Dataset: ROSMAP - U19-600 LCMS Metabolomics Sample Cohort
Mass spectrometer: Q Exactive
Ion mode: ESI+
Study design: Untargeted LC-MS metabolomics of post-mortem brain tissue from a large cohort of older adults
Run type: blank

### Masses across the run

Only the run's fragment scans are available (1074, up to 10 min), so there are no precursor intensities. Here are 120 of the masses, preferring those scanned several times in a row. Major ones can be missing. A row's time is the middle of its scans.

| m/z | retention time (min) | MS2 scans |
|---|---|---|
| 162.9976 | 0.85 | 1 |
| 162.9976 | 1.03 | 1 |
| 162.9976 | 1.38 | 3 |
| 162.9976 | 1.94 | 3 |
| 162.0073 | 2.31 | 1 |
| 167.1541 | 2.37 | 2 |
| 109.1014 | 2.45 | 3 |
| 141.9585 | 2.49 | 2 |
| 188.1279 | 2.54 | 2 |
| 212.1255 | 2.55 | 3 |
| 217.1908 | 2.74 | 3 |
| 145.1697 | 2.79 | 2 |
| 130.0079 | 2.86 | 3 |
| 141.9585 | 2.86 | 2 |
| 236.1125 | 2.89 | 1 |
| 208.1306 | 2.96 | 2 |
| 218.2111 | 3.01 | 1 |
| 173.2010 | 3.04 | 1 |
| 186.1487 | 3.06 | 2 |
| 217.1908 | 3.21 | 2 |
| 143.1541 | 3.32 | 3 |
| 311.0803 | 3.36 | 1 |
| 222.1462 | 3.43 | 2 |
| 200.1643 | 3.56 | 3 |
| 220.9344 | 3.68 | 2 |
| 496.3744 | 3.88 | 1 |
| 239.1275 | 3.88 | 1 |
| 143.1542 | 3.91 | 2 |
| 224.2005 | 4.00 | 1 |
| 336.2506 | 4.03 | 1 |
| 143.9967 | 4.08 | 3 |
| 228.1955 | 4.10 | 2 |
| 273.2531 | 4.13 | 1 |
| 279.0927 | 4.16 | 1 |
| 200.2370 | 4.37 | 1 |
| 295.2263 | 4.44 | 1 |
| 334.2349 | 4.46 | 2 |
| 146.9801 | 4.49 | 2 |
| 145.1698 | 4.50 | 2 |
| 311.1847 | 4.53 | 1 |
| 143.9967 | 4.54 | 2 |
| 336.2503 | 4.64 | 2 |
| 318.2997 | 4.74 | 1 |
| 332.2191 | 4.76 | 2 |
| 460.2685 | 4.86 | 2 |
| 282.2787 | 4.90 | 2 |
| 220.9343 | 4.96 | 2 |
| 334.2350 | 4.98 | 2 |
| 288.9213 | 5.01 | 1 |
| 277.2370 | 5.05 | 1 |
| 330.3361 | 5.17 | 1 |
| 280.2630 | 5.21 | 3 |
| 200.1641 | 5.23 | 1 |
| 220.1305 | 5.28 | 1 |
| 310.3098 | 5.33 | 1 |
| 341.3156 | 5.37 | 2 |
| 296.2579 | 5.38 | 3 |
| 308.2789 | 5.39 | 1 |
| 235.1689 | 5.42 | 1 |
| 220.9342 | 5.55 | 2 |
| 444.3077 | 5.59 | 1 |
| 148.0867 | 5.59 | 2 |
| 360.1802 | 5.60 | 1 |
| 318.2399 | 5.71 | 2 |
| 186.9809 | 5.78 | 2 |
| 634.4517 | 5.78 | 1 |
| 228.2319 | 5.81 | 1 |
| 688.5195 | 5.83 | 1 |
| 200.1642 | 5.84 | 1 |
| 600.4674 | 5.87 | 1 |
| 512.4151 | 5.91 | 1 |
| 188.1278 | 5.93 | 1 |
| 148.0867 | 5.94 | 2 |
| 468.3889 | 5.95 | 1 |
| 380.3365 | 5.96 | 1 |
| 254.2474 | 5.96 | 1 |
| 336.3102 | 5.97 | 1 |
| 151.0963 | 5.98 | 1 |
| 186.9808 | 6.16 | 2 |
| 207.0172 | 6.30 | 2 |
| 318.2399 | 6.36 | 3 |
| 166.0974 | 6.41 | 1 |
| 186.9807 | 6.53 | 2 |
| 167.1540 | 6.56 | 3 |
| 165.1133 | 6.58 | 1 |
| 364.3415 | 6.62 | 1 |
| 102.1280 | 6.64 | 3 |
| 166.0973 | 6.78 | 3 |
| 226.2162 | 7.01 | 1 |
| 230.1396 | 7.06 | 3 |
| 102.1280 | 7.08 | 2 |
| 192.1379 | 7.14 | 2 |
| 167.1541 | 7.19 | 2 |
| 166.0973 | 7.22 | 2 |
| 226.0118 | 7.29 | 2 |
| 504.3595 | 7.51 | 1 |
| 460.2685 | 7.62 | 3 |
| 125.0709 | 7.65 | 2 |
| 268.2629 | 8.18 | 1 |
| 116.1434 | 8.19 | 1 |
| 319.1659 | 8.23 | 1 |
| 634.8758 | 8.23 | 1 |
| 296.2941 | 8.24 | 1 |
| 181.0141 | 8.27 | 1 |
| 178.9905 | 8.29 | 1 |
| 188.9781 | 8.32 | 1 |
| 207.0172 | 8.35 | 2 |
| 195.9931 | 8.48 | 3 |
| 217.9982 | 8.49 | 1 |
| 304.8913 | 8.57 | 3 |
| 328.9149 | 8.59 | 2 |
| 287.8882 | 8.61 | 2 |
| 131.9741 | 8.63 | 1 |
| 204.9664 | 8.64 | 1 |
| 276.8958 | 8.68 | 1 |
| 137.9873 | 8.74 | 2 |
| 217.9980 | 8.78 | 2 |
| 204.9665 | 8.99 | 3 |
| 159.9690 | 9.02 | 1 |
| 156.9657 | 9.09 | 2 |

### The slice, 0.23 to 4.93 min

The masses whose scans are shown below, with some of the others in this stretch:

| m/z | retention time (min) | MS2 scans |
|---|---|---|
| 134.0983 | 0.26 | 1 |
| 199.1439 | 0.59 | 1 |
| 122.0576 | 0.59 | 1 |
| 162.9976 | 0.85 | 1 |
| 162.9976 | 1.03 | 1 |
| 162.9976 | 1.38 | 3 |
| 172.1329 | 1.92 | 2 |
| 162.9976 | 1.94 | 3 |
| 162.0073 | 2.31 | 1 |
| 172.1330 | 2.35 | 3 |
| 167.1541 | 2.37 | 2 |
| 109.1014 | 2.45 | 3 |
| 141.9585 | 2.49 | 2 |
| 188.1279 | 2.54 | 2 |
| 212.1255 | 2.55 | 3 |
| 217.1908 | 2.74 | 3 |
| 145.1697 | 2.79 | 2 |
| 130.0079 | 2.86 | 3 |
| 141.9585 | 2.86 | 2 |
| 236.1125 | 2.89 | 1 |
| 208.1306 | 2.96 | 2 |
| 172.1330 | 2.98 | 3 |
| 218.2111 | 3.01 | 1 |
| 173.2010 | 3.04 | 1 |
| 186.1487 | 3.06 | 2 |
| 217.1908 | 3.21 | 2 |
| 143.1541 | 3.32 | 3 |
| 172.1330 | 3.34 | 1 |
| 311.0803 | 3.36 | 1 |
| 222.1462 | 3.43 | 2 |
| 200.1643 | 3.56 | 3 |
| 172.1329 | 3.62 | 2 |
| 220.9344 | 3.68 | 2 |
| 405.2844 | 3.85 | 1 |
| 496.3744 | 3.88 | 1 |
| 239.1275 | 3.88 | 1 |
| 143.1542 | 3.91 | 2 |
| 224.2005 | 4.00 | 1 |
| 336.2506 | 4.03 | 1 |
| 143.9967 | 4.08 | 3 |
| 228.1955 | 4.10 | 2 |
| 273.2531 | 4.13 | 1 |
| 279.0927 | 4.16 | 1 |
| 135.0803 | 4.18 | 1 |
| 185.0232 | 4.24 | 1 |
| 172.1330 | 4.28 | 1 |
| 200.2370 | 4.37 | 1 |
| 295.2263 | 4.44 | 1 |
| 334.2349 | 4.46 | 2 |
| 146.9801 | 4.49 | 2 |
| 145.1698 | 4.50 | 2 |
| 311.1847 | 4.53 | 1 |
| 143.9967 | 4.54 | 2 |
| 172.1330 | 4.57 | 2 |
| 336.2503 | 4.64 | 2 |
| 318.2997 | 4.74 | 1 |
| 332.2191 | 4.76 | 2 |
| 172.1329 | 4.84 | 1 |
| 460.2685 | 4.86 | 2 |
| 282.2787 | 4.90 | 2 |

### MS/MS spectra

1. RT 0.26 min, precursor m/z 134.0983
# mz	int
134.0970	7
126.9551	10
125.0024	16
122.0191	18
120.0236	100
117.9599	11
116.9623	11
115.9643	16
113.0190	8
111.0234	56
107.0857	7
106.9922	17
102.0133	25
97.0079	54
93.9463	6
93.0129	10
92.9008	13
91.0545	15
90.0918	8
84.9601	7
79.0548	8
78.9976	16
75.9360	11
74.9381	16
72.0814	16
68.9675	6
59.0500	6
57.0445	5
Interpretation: Unknown.

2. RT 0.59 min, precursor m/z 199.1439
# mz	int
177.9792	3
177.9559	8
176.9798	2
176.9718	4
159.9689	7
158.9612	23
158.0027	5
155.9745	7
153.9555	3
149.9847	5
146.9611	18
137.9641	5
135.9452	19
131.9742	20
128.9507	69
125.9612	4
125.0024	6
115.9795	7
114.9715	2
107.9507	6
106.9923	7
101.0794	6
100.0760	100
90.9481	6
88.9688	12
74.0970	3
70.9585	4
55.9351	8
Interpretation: Composition C10H19N2O2+; not identified further. Some main peaks are unassigned, so the spectrum may be mixed.

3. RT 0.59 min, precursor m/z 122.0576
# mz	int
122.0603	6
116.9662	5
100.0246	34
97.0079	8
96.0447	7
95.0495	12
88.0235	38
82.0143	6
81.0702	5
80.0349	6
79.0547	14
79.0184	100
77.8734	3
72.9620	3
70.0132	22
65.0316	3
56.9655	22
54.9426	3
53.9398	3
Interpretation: Ion formula probably C7H8NO+. Estimated probability 0.88.
Peak formulas, by exact mass:
79.0184 = C5H3O+ (loss of C2H5N)
79.0547 = C6H7+ (loss of HNCO)
95.0495 = C6H7O+ (loss of HCN)
96.0447 = C5H6NO+ (loss of C2H2)
122.0603 = precursor

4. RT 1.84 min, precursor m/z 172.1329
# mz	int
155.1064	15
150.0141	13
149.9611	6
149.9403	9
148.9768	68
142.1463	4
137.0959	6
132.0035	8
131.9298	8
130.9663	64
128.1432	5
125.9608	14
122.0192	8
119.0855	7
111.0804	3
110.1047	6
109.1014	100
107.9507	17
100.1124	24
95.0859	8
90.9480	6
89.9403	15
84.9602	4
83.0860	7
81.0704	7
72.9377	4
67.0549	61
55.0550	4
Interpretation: Composition C9H18NO2+; not identified further. Estimated probability 0.99.
Peak formulas, by exact mass:
67.0549 = C5H7+
81.0704 = C6H9+ (loss of C3H9NO2)
83.0860 = C6H11+ (loss of C3H7NO2)
95.0859 = C7H11+ (loss of C2H7NO2)
109.1014 = C8H13+ (loss of CH5NO2)
119.0855 = C9H11+ (loss of 2 H2O + NH3)
137.0959 = C9H13O+ (loss of H2O + NH3)
155.1064 = C9H15O2+ (loss of NH3)

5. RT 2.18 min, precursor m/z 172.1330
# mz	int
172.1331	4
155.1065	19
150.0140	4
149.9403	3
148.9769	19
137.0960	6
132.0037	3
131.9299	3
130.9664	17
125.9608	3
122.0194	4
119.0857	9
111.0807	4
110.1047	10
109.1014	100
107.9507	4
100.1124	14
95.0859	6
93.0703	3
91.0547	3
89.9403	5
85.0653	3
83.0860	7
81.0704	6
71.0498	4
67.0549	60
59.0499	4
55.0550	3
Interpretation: Likely formula C9H14O2 ([M+NH4]+, ion C9H18NO2+). Estimated probability 0.95.
Peak formulas, by exact mass:
67.0549 = C5H7+
81.0704 = C6H9+ (loss of C3H9NO2)
83.0860 = C6H11+ (loss of C3H7NO2)
95.0859 = C7H11+ (loss of C2H7NO2)
109.1014 = C8H13+ (loss of CH5NO2)
111.0807 = C7H11O+ (loss of C2H7NO)
119.0857 = C9H11+ (loss of 2 H2O + NH3)
137.0960 = C9H13O+ (loss of H2O + NH3)
155.1065 = C9H15O2+ (loss of NH3)
172.1331 = precursor

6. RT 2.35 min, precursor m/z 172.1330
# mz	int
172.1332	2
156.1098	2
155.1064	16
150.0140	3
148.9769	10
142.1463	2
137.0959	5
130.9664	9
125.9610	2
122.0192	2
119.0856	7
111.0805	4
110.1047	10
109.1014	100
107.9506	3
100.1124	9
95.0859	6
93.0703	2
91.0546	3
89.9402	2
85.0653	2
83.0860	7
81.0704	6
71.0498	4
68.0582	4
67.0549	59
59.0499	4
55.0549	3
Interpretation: Likely formula C9H14O2 ([M+NH4]+, ion C9H18NO2+). Estimated probability 0.95.
Peak formulas, by exact mass:
59.0499 = C3H7O+
67.0549 = C5H7+
81.0704 = C6H9+ (loss of C3H9NO2)
83.0860 = C6H11+ (loss of C3H7NO2)
95.0859 = C7H11+ (loss of C2H7NO2)
109.1014 = C8H13+ (loss of CH5NO2)
111.0805 = C7H11O+ (loss of C2H7NO)
119.0856 = C9H11+ (loss of 2 H2O + NH3)
137.0959 = C9H13O+ (loss of H2O + NH3)
155.1064 = C9H15O2+ (loss of NH3)
172.1332 = precursor

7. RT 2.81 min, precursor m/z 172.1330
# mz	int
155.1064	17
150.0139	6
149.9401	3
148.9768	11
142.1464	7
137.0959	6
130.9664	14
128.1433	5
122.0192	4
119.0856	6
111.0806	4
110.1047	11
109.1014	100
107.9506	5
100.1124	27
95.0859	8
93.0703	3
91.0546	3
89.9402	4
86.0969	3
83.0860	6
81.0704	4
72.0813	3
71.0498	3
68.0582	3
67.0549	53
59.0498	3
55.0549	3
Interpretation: Composition C9H18NO2+; not identified further. Estimated probability 1.00.
Peak formulas, by exact mass:
67.0549 = C5H7+
81.0704 = C6H9+ (loss of C3H9NO2)
83.0860 = C6H11+ (loss of C3H7NO2)
95.0859 = C7H11+ (loss of C2H7NO2)
109.1014 = C8H13+ (loss of CH5NO2)
119.0856 = C9H11+ (loss of 2 H2O + NH3)
137.0959 = C9H13O+ (loss of H2O + NH3)
155.1064 = C9H15O2+ (loss of NH3)

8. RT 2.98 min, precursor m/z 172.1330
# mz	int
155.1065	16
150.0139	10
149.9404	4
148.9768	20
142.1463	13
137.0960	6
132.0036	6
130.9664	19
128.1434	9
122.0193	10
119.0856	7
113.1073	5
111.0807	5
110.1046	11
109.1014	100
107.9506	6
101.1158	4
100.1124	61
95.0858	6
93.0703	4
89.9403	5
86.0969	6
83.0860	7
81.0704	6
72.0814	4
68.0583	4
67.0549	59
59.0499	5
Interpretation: Composition C9H18NO2+; not identified further. Estimated probability 1.00.
Peak formulas, by exact mass:
59.0499 = C3H7O+
67.0549 = C5H7+
81.0704 = C6H9+ (loss of C3H9NO2)
83.0860 = C6H11+ (loss of C3H7NO2)
95.0858 = C7H11+ (loss of C2H7NO2)
109.1014 = C8H13+ (loss of CH5NO2)
111.0807 = C7H11O+ (loss of C2H7NO)
119.0856 = C9H11+ (loss of 2 H2O + NH3)
137.0960 = C9H13O+ (loss of H2O + NH3)
155.1065 = C9H15O2+ (loss of NH3)

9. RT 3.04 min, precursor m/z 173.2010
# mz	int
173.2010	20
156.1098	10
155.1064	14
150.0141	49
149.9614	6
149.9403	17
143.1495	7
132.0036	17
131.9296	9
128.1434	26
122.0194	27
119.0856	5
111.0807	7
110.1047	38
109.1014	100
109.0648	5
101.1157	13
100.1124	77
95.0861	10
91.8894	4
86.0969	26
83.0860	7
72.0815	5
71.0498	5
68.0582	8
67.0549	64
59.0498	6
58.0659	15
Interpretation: Ion formula probably C10H25N2+. The call may need more than this one scan. Some main peaks are unassigned, so the spectrum may be mixed.

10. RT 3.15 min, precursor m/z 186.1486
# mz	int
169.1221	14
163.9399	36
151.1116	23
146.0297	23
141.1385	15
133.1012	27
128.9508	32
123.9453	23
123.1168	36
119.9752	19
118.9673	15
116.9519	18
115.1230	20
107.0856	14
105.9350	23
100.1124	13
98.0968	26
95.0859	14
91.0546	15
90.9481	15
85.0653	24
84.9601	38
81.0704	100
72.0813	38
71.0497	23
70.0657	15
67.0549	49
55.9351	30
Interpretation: Composition C10H20NO2+; not identified further. Estimated probability 1.00.
Peak formulas, by exact mass:
67.0549 = C5H7+
71.0497 = C4H7O+
81.0704 = C6H9+
85.0653 = C5H9O+
91.0546 = C7H7+
95.0859 = C7H11+ (loss of C3H9NO2)
107.0856 = C8H11+
123.1168 = C9H15+ (loss of CH5NO2)
133.1012 = C10H13+ (loss of 2 H2O + NH3)
151.1116 = C10H15O+ (loss of H2O + NH3)
169.1221 = C10H17O2+ (loss of NH3)

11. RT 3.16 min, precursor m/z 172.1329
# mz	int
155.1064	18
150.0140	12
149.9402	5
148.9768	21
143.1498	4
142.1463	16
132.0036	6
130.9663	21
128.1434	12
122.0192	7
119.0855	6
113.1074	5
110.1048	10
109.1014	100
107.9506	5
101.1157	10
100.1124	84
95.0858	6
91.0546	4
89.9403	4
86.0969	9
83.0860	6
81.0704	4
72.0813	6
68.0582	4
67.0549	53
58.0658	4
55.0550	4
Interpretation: Composition C9H18NO2+; not identified further. Estimated probability 1.00.
Peak formulas, by exact mass:
55.0550 = C4H7+
67.0549 = C5H7+
81.0704 = C6H9+ (loss of C3H9NO2)
83.0860 = C6H11+ (loss of C3H7NO2)
95.0858 = C7H11+ (loss of C2H7NO2)
109.1014 = C8H13+ (loss of CH5NO2)
119.0855 = C9H11+ (loss of 2 H2O + NH3)
155.1064 = C9H15O2+ (loss of NH3)

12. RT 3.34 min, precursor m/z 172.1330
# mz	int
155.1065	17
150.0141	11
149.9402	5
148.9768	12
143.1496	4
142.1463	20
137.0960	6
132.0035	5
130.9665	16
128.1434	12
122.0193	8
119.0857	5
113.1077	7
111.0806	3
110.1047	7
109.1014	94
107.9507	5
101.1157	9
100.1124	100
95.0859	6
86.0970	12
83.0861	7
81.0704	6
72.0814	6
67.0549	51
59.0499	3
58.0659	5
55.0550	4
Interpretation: Composition C9H18NO2+; not identified further. Estimated probability 1.00.
Peak formulas, by exact mass:
67.0549 = C5H7+
81.0704 = C6H9+ (loss of C3H9NO2)
83.0861 = C6H11+ (loss of C3H7NO2)
95.0859 = C7H11+ (loss of C2H7NO2)
109.1014 = C8H13+ (loss of CH5NO2)
119.0857 = C9H11+ (loss of 2 H2O + NH3)
137.0960 = C9H13O+ (loss of H2O + NH3)
155.1065 = C9H15O2+ (loss of NH3)

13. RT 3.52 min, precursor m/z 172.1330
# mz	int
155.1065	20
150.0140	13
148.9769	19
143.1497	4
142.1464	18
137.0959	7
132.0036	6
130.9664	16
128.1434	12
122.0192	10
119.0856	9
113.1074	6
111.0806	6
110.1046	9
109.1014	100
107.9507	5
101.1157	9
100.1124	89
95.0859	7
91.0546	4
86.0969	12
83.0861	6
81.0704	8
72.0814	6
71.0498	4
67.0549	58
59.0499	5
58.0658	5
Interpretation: Composition C9H18NO2+; not identified further. Estimated probability 1.00.
Peak formulas, by exact mass:
59.0499 = C3H7O+
67.0549 = C5H7+
71.0498 = C4H7O+
81.0704 = C6H9+ (loss of C3H9NO2)
83.0861 = C6H11+ (loss of C3H7NO2)
91.0546 = C7H7+
95.0859 = C7H11+ (loss of C2H7NO2)
109.1014 = C8H13+ (loss of CH5NO2)
111.0806 = C7H11O+ (loss of C2H7NO)
119.0856 = C9H11+ (loss of 2 H2O + NH3)
137.0959 = C9H13O+ (loss of H2O + NH3)
155.1065 = C9H15O2+ (loss of NH3)

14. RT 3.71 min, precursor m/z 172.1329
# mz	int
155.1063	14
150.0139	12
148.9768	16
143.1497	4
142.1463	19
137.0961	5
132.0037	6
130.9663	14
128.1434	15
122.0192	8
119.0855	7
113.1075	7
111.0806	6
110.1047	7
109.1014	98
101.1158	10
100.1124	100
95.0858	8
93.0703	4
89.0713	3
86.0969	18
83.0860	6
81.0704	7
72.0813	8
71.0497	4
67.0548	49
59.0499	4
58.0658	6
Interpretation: Composition C9H18NO2+; not identified further. Estimated probability 1.00.
Peak formulas, by exact mass:
67.0548 = C5H7+
81.0704 = C6H9+ (loss of C3H9NO2)
83.0860 = C6H11+ (loss of C3H7NO2)
93.0703 = C7H9+
95.0858 = C7H11+ (loss of C2H7NO2)
109.1014 = C8H13+ (loss of CH5NO2)
111.0806 = C7H11O+ (loss of C2H7NO)
119.0855 = C9H11+ (loss of 2 H2O + NH3)
137.0961 = C9H13O+ (loss of H2O + NH3)
155.1063 = C9H15O2+ (loss of NH3)

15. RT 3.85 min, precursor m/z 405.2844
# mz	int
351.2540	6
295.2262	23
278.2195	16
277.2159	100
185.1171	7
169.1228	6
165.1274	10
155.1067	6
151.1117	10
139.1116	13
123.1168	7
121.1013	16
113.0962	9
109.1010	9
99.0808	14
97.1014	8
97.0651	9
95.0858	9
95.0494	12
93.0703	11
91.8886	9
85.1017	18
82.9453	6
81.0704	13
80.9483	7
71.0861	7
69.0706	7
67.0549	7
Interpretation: Likely formula C21H40O7 ([M+H]+, ion C21H41O7+). Estimated probability 0.93. Class: Fatty Acyls.
Peak formulas, by exact mass:
67.0549 = C5H7+
69.0706 = C5H9+
71.0861 = C5H11+
81.0704 = C6H9+
85.1017 = C6H13+
93.0703 = C7H9+
95.0494 = C6H7O+
95.0858 = C7H11+
97.0651 = C6H9O+
97.1014 = C7H13+
99.0808 = C6H11O+
109.1010 = C8H13+
113.0962 = C7H13O+
121.1013 = C9H13+
123.1168 = C9H15+
139.1116 = C9H15O+
151.1117 = C10H15O+
155.1067 = C9H15O2+
165.1274 = C11H17O+
169.1228 = C10H17O2+
185.1171 = C10H17O3+
277.2159 = C18H29O2+
295.2262 = C18H31O3+
351.2540 = C21H35O4+ (loss of 3 H2O)

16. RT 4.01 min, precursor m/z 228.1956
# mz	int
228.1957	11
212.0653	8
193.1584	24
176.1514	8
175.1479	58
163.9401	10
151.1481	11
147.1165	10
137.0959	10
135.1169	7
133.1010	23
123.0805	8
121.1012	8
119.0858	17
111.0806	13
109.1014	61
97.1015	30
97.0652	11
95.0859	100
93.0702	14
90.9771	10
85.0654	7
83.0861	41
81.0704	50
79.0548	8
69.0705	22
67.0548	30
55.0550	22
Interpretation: Composition C13H26NO2+; not identified further. Estimated probability 1.00. Class: Fatty Acyls.
Peak formulas, by exact mass:
55.0550 = C4H7+
67.0548 = C5H7+
69.0705 = C5H9+
79.0548 = C6H7+
81.0704 = C6H9+
83.0861 = C6H11+
85.0654 = C5H9O+
93.0702 = C7H9+
95.0859 = C7H11+
97.0652 = C6H9O+
97.1015 = C7H13+
109.1014 = C8H13+
111.0806 = C7H11O+
119.0858 = C9H11+
121.1012 = C9H13+
123.0805 = C8H11O+
133.1010 = C10H13+
135.1169 = C10H15+
147.1165 = C11H15+
151.1481 = C11H19+ (loss of C2H7NO2)
175.1479 = C13H19+ (loss of 2 H2O + NH3)
193.1584 = C13H21O+ (loss of H2O + NH3)
228.1957 = precursor

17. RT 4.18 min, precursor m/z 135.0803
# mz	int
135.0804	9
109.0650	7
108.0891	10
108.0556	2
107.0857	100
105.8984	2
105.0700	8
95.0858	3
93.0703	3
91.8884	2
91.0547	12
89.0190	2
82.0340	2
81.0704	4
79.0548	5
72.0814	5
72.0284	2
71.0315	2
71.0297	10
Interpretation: Likely formula C9H10O ([M+H]+, ion C9H11O+). Estimated probability 0.87. Class: Benzene and substituted derivatives.
Peak formulas, by exact mass:
79.0548 = C6H7+ (loss of C3H4O)
91.0547 = C7H7+ (loss of C2H4O)
105.0700 = C8H9+ (loss of CH2O)
107.0857 = C8H11+ (loss of CO)
109.0650 = C7H9O+ (loss of C2H2)
135.0804 = precursor
Structure candidates for C9H10O [M+H]+, most likely first:
3,4-Dimethylbenzaldehyde, Cc1ccc(C=O)cc1C, p=0.15
2,4-Dimethylbenzaldehyde, Cc1ccc(C=O)c(C)c1, p=0.07
3,5-Dimethylbenzaldehyde, Cc1cc(C)cc(C=O)c1, p=0.04
none of these, p=0.74

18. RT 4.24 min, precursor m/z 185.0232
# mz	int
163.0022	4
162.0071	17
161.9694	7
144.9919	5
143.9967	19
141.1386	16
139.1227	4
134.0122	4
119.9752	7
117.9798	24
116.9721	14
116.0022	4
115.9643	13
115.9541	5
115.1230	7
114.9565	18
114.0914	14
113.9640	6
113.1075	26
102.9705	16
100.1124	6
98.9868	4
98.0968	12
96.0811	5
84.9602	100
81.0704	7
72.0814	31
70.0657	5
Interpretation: No annotation.

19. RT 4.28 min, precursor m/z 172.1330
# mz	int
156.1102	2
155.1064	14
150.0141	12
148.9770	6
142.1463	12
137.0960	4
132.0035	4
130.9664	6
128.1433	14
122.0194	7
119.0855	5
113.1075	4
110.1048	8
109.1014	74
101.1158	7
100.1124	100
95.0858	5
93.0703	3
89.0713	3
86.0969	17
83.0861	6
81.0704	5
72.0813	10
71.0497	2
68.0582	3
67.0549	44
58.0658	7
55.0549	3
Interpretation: Composition C9H18NO2+; not identified further. Estimated probability 1.00.
Peak formulas, by exact mass:
67.0549 = C5H7+
81.0704 = C6H9+ (loss of C3H9NO2)
83.0861 = C6H11+ (loss of C3H7NO2)
95.0858 = C7H11+ (loss of C2H7NO2)
109.1014 = C8H13+ (loss of CH5NO2)
119.0855 = C9H11+ (loss of 2 H2O + NH3)
155.1064 = C9H15O2+ (loss of NH3)

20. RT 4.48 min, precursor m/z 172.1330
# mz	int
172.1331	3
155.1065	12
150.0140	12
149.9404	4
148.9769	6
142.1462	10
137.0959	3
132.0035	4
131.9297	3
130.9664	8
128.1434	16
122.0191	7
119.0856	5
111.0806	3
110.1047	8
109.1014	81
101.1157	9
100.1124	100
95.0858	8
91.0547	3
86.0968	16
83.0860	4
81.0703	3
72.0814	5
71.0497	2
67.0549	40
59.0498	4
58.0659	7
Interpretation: Composition C9H18NO2+; not identified further. Estimated probability 1.00.
Peak formulas, by exact mass:
59.0498 = C3H7O+
67.0549 = C5H7+
83.0860 = C6H11+ (loss of C3H7NO2)
95.0858 = C7H11+ (loss of C2H7NO2)
109.1014 = C8H13+ (loss of CH5NO2)
119.0856 = C9H11+ (loss of 2 H2O + NH3)
155.1065 = C9H15O2+ (loss of NH3)
172.1331 = precursor

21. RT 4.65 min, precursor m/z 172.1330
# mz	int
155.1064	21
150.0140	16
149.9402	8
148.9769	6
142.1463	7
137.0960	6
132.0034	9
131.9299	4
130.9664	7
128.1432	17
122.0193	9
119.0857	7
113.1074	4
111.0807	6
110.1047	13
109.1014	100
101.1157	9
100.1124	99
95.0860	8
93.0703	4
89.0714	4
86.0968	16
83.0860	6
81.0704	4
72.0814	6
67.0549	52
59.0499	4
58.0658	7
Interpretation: Composition C9H18NO2+; not identified further. Estimated probability 1.00.
Peak formulas, by exact mass:
67.0549 = C5H7+
83.0860 = C6H11+ (loss of C3H7NO2)
93.0703 = C7H9+
95.0860 = C7H11+ (loss of C2H7NO2)
109.1014 = C8H13+ (loss of CH5NO2)
111.0807 = C7H11O+ (loss of C2H7NO)
119.0857 = C9H11+ (loss of 2 H2O + NH3)
137.0960 = C9H13O+ (loss of H2O + NH3)
155.1064 = C9H15O2+ (loss of NH3)

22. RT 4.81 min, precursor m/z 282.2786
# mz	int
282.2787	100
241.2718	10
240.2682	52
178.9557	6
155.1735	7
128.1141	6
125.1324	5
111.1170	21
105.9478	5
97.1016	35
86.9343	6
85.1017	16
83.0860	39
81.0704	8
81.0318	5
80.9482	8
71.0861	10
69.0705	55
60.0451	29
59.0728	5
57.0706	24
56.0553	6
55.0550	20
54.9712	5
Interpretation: Composition C18H36NO+; not identified further. Estimated probability 1.00.
Peak formulas, by exact mass:
55.0550 = C4H7+
57.0706 = C4H9+
60.0451 = C2H6NO+
69.0705 = C5H9+
71.0861 = C5H11+
81.0704 = C6H9+
83.0860 = C6H11+
85.1017 = C6H13+
97.1016 = C7H13+
111.1170 = C8H15+
125.1324 = C9H17+
240.2682 = C16H34N+ (loss of C2H2O)
282.2787 = precursor
Structure candidates, most likely first:
N-[(E)-hexadec-2-enyl]acetamide, CCCCCCCCCCCCCC=CCNC(C)=O as [M+H]+, p=0.26
N-[(2S,3R)-3-hydroxyhexadecan-2-yl]acetamide, CCCCCCCCCCCCCC(O)C(C)NC(C)=O as [M+H-H2O]+, p=0.08
none of these, p=0.66

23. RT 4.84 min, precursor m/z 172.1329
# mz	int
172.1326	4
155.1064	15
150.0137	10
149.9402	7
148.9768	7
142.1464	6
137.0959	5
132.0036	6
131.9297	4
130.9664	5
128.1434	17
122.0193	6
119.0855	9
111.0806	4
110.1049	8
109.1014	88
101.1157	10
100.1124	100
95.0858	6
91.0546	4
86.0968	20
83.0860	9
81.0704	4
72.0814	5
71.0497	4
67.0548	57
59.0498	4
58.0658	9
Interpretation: Composition C9H18NO2+; not identified further. Estimated probability 1.00.
Peak formulas, by exact mass:
67.0548 = C5H7+
71.0497 = C4H7O+
83.0860 = C6H11+ (loss of C3H7NO2)
95.0858 = C7H11+ (loss of C2H7NO2)
109.1014 = C8H13+ (loss of CH5NO2)
111.0806 = C7H11O+ (loss of C2H7NO)
119.0855 = C9H11+ (loss of 2 H2O + NH3)
137.0959 = C9H13O+ (loss of H2O + NH3)
155.1064 = C9H15O2+ (loss of NH3)
172.1326 = precursor

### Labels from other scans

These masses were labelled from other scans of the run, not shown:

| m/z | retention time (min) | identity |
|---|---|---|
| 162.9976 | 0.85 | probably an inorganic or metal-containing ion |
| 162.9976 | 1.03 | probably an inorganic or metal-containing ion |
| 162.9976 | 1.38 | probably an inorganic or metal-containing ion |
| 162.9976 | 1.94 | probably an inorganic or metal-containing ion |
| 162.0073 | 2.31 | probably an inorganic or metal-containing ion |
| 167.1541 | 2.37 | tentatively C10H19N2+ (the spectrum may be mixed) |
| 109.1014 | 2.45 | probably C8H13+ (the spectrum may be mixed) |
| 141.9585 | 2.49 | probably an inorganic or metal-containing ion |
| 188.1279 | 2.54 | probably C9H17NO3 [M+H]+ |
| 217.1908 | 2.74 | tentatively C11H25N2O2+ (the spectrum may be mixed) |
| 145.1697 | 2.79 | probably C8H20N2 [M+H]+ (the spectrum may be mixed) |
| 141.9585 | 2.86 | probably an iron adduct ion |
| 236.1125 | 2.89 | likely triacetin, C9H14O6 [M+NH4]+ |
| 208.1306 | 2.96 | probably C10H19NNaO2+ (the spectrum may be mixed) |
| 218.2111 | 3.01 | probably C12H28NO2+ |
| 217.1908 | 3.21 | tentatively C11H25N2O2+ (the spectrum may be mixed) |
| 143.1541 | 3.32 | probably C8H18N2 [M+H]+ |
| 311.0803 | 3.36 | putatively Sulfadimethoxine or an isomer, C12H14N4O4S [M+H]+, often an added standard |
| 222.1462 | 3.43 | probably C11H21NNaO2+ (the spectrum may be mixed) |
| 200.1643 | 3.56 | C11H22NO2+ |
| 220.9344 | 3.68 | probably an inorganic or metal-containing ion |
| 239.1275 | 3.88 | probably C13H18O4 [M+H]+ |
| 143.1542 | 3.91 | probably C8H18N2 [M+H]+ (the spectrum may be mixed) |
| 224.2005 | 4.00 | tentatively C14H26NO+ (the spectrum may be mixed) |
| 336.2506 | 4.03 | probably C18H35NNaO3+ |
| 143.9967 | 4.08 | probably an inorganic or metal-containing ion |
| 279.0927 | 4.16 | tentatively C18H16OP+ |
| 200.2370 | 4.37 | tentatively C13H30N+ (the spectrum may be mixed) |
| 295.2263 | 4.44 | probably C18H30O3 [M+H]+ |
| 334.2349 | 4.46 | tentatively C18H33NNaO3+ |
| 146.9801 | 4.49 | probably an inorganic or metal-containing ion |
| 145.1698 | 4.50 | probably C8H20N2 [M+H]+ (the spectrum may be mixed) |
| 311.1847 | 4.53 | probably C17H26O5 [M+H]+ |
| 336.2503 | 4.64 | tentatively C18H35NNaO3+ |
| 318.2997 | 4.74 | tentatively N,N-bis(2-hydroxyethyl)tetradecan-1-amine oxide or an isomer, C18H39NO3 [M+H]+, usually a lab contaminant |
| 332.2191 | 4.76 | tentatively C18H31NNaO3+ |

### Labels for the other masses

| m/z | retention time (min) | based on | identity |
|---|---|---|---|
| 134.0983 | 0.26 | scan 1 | unknown |
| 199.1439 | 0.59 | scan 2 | probably C10H19N2O2+ (the spectrum may be mixed) |
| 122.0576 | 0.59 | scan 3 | tentatively C7H8NO+ |
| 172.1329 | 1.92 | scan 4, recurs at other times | C9H18NO2+ (perhaps background, or a peak's tail) |
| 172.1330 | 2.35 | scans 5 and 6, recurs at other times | probably C9H14O2 [M+NH4]+ (perhaps background, or a peak's tail) |
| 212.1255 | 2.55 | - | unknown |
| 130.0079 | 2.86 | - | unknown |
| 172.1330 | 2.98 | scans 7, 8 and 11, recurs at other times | C9H18NO2+ (perhaps background, or a peak's tail) |
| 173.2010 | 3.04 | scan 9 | tentatively C10H25N2+ (the spectrum may be mixed) |
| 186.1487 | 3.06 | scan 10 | C10H20NO2+ |
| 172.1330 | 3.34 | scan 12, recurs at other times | C9H18NO2+ (perhaps background, or a peak's tail) |
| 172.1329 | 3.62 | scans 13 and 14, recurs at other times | C9H18NO2+ (perhaps background, or a peak's tail) |
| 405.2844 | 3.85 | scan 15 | probably C21H40O7 [M+H]+ |
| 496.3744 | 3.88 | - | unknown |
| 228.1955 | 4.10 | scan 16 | C13H26NO2+ |
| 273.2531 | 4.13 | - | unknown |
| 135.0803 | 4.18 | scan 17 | probably C9H10O [M+H]+ |
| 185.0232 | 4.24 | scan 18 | unknown |
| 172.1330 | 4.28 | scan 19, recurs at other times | C9H18NO2+ (perhaps background, or a peak's tail) |
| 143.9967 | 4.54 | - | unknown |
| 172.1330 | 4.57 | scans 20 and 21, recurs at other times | C9H18NO2+ (perhaps background, or a peak's tail) |
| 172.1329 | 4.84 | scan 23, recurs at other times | C9H18NO2+ (perhaps background, or a peak's tail) |
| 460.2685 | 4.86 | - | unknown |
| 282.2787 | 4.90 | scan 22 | C18H36NO+ |